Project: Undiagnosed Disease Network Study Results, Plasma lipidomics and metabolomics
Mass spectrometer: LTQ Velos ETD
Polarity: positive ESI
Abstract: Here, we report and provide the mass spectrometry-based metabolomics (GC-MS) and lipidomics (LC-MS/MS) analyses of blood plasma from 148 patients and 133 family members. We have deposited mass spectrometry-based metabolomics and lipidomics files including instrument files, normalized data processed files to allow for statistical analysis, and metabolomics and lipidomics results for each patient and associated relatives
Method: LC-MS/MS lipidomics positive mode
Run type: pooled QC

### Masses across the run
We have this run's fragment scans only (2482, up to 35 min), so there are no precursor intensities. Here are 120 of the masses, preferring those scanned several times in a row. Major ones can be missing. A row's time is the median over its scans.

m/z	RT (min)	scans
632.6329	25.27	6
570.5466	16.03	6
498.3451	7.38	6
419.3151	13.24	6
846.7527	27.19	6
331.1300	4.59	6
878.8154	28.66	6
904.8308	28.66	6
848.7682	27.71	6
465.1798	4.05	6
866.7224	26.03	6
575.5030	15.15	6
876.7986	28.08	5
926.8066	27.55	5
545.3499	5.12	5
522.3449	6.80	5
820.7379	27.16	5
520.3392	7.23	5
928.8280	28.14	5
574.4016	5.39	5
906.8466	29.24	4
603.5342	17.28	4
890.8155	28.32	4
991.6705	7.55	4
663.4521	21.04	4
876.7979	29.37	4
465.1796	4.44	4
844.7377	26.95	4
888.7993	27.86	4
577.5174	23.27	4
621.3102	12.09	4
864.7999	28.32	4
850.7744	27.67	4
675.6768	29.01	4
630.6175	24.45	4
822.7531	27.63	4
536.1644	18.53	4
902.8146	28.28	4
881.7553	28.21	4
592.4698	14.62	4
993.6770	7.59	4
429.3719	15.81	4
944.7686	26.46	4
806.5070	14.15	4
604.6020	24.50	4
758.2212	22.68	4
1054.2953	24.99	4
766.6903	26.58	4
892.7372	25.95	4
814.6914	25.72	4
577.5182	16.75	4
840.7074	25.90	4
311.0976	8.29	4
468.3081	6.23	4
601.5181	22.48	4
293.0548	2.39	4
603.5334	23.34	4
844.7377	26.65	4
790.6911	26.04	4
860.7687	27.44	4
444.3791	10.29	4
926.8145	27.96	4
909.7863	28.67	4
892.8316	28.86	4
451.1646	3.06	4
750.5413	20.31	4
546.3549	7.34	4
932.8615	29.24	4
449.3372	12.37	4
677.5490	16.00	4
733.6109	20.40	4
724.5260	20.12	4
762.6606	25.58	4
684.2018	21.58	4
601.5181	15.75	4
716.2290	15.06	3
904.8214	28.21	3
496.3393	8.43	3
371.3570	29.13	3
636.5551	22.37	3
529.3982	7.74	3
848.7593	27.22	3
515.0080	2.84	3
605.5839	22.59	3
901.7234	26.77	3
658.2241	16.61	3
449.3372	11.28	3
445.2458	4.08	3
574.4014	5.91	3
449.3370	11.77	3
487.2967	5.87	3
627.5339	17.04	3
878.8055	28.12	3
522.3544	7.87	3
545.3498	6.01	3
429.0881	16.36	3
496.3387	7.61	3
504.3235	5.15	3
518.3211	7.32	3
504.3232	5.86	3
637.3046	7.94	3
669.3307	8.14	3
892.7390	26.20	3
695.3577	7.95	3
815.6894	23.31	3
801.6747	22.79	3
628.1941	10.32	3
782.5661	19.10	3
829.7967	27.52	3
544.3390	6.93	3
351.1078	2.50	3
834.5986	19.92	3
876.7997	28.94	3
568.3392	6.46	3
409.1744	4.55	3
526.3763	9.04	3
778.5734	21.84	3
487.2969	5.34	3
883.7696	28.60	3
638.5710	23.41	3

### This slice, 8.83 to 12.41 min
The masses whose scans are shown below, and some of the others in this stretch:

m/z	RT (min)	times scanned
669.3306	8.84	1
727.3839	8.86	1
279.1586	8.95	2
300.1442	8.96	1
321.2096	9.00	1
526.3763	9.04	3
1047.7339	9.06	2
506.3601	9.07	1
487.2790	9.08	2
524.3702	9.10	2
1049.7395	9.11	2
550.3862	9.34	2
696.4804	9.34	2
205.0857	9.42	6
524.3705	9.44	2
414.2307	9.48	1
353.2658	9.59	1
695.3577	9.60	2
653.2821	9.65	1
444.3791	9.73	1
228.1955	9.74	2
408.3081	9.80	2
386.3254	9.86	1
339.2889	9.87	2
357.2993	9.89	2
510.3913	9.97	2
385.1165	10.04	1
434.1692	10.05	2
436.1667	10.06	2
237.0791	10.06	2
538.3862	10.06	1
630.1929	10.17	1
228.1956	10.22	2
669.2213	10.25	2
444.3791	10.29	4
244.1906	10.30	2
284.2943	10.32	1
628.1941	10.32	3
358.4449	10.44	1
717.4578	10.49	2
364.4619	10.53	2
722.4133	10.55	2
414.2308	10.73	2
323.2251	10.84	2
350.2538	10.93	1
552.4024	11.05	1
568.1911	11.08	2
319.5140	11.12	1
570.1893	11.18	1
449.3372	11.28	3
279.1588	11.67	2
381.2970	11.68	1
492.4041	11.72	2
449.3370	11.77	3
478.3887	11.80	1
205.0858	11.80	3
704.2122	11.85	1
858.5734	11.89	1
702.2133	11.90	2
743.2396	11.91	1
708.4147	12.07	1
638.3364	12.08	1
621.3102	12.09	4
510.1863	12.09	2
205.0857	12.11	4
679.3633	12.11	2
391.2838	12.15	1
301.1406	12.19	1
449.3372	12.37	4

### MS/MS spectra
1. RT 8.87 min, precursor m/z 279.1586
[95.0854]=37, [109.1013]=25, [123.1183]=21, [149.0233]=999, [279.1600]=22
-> Tentatively Dibutyl phthalate, CCCCOC(=O)c1ccccc1C(=O)OCCCC or a related isomer (C16H22O4, [M+H]+). Estimated probability 0.52. Class: Benzene and substituted derivatives.
Assigned peaks: 149.0233 C8H5O3+; 279.1600 C16H23O4+ (precursor)

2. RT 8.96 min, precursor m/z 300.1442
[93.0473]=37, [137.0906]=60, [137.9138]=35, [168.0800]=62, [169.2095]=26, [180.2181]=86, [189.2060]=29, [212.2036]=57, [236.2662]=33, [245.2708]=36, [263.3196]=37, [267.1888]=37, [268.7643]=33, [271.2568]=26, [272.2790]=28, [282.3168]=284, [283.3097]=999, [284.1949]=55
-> Ion formula probably C15H18N5O2+. This scan alone may not settle the call. Much of the strong signal is not assigned to this ion.

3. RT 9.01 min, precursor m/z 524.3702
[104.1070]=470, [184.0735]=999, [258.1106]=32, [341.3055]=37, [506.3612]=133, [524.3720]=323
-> [M+H]+ of LPC 18:0, C26H54NO7P (rule-based lipid annotation).
Assigned peaks: 104.1070 C5H14NO+; 184.0735 C5H15NO4P+; 506.3612 C26H53NO6P+ (H2O lost); 524.3720 C26H55NO7P+ (precursor)

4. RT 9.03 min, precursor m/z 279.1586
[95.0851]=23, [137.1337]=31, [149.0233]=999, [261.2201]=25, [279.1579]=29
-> Tentatively Dibutyl phthalate, CCCCOC(=O)c1ccccc1C(=O)OCCCC or a related isomer (C16H22O4, [M+H]+). Estimated probability 0.52. Class: Benzene and substituted derivatives.
Assigned peaks: 149.0233 C8H5O3+; 279.1579 C16H23O4+ (precursor)

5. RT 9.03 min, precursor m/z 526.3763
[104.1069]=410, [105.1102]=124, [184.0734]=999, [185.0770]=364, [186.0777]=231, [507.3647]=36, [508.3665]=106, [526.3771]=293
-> The ion is C26H55NO7P+. Estimated probability 0.95. Class: Glycerophospholipids. The selected precursor is its M+2 isotope peak.

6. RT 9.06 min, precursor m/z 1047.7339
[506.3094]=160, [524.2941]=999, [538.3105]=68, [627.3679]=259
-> Elutes with scan 3, and together they fit one molecule, C26H54NO7P, as [M+H]+ there and [2M+H]+ here. So this ion is probably C52H109N2O14P2+.

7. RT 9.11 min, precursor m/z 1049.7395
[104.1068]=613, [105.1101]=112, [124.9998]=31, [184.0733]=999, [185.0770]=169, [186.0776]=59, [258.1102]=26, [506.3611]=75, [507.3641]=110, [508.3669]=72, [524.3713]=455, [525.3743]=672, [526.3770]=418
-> Ion formula probably C52H109N2O14P2+. The selected precursor is its M+2 isotope peak.

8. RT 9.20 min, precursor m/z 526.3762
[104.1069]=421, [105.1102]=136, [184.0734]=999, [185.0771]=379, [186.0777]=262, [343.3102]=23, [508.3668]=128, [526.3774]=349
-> The ion is C26H55NO7P+. Estimated probability 0.94. Class: Glycerophospholipids. The selected precursor is its M+2 isotope peak.

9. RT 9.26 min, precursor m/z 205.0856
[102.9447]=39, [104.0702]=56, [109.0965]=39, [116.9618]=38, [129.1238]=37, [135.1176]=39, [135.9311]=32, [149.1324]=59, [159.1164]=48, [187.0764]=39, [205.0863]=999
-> The ion is C12H13O3+. This scan alone may not settle the call.

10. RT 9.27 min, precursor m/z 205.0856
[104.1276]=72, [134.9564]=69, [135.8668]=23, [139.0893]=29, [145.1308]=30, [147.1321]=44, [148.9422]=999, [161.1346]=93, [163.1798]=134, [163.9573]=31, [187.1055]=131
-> Ion formula probably C12H13O3+. This scan alone may not settle the call. Much of the strong signal is not assigned to this ion.

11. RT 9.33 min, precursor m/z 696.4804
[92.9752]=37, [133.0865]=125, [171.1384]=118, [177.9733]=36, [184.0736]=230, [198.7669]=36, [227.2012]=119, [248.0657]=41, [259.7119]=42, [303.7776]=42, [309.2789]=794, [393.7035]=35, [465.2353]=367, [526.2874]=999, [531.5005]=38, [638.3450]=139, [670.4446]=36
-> Low-mass fragments fit 171.1384 C10H19O2+, 133.0865 C6H13O3+. No confident formula. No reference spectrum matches.

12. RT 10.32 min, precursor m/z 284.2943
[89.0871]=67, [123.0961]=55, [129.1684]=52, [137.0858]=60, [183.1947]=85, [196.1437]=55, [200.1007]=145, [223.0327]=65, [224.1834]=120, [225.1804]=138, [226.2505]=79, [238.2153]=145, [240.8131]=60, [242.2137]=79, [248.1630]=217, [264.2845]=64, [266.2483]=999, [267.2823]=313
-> Ion formula probably C18H38NO+.

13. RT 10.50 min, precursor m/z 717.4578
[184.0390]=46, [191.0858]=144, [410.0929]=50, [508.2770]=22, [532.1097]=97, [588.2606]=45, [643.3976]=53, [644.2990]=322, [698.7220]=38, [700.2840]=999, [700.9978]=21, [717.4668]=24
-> Ion formula probably C42H61N4O6+. This scan alone may not settle the call. Much of the strong signal is not assigned to this ion.

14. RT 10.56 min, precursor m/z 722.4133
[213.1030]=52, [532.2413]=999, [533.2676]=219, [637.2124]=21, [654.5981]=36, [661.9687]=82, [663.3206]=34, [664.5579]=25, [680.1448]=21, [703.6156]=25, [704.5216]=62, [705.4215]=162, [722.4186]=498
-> [M+Na]+ of C42H57N3O6; best candidate, uncertain: Antioxidant TH-1790, Cc1cc(C(C)(C)C)c(O)c(C)c1Cn1c(=O)n(Cc2c(C)cc(C(C)(C)C)c(O)c2C)c(=O)n(Cc2c(C)cc(C(C)(C)C)c(O)c2C)c1=O. Estimated probability 0.53. Class: Benzene and substituted derivatives. This scan alone may not settle the call.
Assigned peaks: 213.1030 C13H13N2O+; 532.2413 C28H35N3NaO6+; 533.2676 C34H38NaO4+; 722.4186 C42H57N3NaO6+ (precursor)
Structure candidates for C42H57N3O6 [M+Na]+, most likely first: Antioxidant TH-1790, Cc1cc(C(C)(C)C)c(O)c(C)c1Cn1c(=O)n(Cc2c(C)cc(C(C)(C)C)c(O)c2C)c(=O)n(Cc2c(C)cc(C(C)(C)C)c(O)c2C)c1=O: 0.53; CCc1cc(Cn2c(=O)n(Cc3cc(CC)c(O)c(C(C)(C)C)c3)c(=O)n(Cc3cc(CC)c(O)c(C(C)(C)C)c3)c2=O)cc(C(C)(C)C)c1O: 0.03; CC(C)c1cc(Cn2c(=O)n(Cc3cc(C(C)C)c(O)c(C(C)C)c3)c(=O)n(Cc3cc(C(C)C)c(O)c(C(C)C)c3)c2=O)cc(C(C)C)c1O: 0.03; other: 0.41

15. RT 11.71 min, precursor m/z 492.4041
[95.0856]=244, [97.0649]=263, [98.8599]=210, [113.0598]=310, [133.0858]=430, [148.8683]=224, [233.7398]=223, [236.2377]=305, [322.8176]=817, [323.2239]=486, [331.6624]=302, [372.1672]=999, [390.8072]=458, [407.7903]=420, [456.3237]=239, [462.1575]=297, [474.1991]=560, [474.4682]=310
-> Low-mass fragments fit 133.0858 C6H13O3+, 113.0598 C6H9O2+, 97.0649 C6H9O+, 95.0856 C7H11+. Often a marker: 133.0858 (polyethylene glycol unit); isomers are possible. No confident formula. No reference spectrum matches.

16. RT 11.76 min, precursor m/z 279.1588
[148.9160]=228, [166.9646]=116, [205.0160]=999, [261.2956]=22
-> Ion formula probably C16H23O4+. Much of the strong signal is not assigned to this ion.

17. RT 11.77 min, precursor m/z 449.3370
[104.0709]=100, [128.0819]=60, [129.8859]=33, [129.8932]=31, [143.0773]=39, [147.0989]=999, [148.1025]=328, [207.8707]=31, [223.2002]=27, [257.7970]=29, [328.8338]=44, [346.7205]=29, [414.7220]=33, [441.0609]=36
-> Ion formula probably C26H45N2O4+. This scan alone may not settle the call. Much of the strong signal is not assigned to this ion.

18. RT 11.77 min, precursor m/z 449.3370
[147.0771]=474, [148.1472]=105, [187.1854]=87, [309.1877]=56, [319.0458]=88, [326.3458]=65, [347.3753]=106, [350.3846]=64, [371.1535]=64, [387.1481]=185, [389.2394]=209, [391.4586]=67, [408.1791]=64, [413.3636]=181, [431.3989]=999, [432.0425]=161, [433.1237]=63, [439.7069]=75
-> Ion formula probably C26H45N2O4+. This scan alone may not settle the call. Much of the strong signal is not assigned to this ion.

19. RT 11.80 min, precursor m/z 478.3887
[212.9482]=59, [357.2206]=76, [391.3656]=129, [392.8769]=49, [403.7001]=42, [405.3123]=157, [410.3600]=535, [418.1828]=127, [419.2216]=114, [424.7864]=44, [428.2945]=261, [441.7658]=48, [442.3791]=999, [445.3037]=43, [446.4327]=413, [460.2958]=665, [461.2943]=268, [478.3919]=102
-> Ion formula probably C29H52NO4+. This scan alone may not settle the call. Much of the strong signal is not assigned to this ion.

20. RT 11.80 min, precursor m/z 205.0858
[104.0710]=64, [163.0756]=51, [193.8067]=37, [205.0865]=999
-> The ion is C12H13O3+. This scan alone may not settle the call.

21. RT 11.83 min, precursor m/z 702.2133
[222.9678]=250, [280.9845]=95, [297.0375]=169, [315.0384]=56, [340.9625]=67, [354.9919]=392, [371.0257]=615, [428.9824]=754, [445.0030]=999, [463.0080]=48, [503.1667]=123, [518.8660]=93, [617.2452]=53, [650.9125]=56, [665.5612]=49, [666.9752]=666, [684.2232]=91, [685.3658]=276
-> Reads as siloxane background ion. This scan alone may not settle the call. Estimated probability 0.93.

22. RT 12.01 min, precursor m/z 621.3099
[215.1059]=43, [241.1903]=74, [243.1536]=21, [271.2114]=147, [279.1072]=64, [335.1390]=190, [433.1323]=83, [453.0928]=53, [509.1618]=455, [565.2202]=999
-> The ion is C33H51O7P2+. This scan alone may not settle the call. Much of the strong signal is not assigned to this ion.

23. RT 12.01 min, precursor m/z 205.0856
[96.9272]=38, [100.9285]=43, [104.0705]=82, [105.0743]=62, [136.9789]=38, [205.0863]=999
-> Ion formula probably C12H13O3+. This scan alone may not settle the call.

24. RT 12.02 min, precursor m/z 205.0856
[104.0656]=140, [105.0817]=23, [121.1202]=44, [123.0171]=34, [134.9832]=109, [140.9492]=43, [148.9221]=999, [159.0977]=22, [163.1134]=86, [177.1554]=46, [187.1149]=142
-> Ion formula probably C12H13O3+. This scan alone may not settle the call. Much of the strong signal is not assigned to this ion.

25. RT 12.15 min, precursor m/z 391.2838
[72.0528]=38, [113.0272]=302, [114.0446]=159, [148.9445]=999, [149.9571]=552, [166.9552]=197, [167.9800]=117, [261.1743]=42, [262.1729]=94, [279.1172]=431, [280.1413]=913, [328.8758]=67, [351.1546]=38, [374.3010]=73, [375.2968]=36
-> The ion is C24H39O4+. This scan alone may not settle the call. Much of the strong signal is not assigned to this ion.

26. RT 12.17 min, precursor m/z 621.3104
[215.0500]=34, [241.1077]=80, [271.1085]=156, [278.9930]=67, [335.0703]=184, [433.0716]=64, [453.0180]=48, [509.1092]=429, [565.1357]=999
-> The ion is C33H51O7P2+. This scan alone may not settle the call. Much of the strong signal is not assigned to this ion.

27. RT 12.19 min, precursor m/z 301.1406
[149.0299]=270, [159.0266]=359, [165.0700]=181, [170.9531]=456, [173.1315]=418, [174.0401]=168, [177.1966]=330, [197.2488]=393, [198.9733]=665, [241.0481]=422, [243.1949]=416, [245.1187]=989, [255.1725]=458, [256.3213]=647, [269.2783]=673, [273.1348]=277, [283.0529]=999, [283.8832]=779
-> Ion formula probably C16H22NaO4+. This scan alone may not settle the call.

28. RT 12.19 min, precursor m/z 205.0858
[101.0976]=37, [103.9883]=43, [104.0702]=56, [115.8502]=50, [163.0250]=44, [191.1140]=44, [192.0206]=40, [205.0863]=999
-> Ion formula probably C12H13O3+. This scan alone may not settle the call.

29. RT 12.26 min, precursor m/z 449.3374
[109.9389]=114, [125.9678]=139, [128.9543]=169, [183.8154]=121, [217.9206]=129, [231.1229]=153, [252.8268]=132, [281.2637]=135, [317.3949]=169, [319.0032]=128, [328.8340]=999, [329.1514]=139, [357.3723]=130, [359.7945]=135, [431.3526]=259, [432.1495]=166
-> Ion formula probably C26H45N2O4+. This scan alone may not settle the call.

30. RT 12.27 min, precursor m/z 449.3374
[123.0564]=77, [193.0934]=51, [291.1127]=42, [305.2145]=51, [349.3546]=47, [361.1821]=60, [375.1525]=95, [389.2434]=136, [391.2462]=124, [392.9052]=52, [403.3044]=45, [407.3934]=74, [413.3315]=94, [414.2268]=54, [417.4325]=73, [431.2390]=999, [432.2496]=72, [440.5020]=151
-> Ion formula probably C26H45N2O4+. This scan alone may not settle the call. Much of the strong signal is not assigned to this ion.

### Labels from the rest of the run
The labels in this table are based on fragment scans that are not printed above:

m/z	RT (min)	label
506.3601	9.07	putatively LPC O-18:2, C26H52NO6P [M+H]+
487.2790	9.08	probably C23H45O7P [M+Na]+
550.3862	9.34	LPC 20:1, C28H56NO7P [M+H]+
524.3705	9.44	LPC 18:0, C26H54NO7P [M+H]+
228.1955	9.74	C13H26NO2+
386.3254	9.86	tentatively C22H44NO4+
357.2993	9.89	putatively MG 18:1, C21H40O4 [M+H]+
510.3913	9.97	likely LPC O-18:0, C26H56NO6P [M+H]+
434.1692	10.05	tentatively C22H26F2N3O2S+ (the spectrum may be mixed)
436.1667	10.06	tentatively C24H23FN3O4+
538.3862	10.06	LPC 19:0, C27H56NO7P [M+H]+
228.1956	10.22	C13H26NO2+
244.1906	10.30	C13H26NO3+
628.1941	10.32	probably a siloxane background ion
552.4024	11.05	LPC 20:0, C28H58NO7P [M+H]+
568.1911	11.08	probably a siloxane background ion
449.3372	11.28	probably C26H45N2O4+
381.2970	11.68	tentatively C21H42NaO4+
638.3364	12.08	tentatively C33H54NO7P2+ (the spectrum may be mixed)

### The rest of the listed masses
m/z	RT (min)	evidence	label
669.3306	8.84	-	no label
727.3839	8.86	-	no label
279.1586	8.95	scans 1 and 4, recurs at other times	tentatively Dibutyl phthalate or an isomer, C16H22O4 [M+H]+, usually a lab contaminant (perhaps background, or a peak's tail)
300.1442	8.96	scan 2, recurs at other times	tentatively C15H18N5O2+ (the spectrum may be mixed) (perhaps background, or a peak's tail)
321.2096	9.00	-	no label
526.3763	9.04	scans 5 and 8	perhaps an isotope peak of C26H55NO7P+
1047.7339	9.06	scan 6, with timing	probably [2M+H]+ of the molecule that gives 524.3702 (LPC 18:0)
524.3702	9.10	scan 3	LPC 18:0, C26H54NO7P [M+H]+
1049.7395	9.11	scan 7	perhaps an isotope peak of C52H109N2O14P2+
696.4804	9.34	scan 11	no label
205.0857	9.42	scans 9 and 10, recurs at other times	probably C12H13O3+ (perhaps background, or a peak's tail)
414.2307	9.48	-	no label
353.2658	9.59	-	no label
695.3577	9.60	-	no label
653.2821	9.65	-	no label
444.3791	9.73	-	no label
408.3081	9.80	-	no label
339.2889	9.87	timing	probably [M+H-H2O]+ of the molecule that gives 357.2993 (putatively MG 18:1)
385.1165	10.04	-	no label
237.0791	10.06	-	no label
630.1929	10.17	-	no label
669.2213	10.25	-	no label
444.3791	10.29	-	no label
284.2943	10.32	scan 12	tentatively C18H38NO+
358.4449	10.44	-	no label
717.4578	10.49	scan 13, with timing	probably [M+NH4]+ of the molecule that gives 722.4133 (tentatively Antioxidant TH-1790), usually a lab contaminant
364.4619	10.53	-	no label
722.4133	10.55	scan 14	tentatively Antioxidant TH-1790, C42H57N3O6 [M+Na]+, usually a lab contaminant
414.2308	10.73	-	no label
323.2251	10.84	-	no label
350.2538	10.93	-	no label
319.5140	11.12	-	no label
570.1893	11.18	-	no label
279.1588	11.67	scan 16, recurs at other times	tentatively C16H23O4+ (the spectrum may be mixed) (perhaps background, or a peak's tail)
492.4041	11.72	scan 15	no label
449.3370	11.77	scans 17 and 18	tentatively C26H45N2O4+ (the spectrum may be mixed)
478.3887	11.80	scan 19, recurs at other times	tentatively C29H52NO4+ (the spectrum may be mixed) (perhaps background, or a peak's tail)
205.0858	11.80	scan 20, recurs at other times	probably C12H13O3+ (perhaps background, or a peak's tail)
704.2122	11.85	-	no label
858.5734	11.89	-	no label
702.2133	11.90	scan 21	probably a siloxane background ion
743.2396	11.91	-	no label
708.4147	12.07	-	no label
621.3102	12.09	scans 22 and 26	probably C33H51O7P2+ (the spectrum may be mixed)
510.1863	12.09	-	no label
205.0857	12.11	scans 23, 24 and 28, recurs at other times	tentatively C12H13O3+ (perhaps background, or a peak's tail)
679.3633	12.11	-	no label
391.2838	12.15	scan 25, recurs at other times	probably C24H39O4+ (the spectrum may be mixed) (perhaps background, or a peak's tail)
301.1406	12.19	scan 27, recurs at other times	tentatively C16H22NaO4+ (perhaps background, or a peak's tail)
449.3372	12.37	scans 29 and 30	tentatively C26H45N2O4+

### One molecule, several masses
- At 9.10 min, 2 masses probably come from one molecule, LPC 18:0 (C26H54NO7P): 524.3702 [M+H]+ and 1047.7339 [2M+H]+.
- At 9.89 min, 2 masses probably come from one molecule, putatively MG 18:1 (C21H40O4): 357.2993 [M+H]+ and 339.2889 [M+H-H2O]+.
- At 10.55 min, 2 masses probably come from one molecule, tentatively Antioxidant TH-1790 (C42H57N3O6), usually a lab contaminant: 722.4133 [M+Na]+ and 717.4578 [M+NH4]+.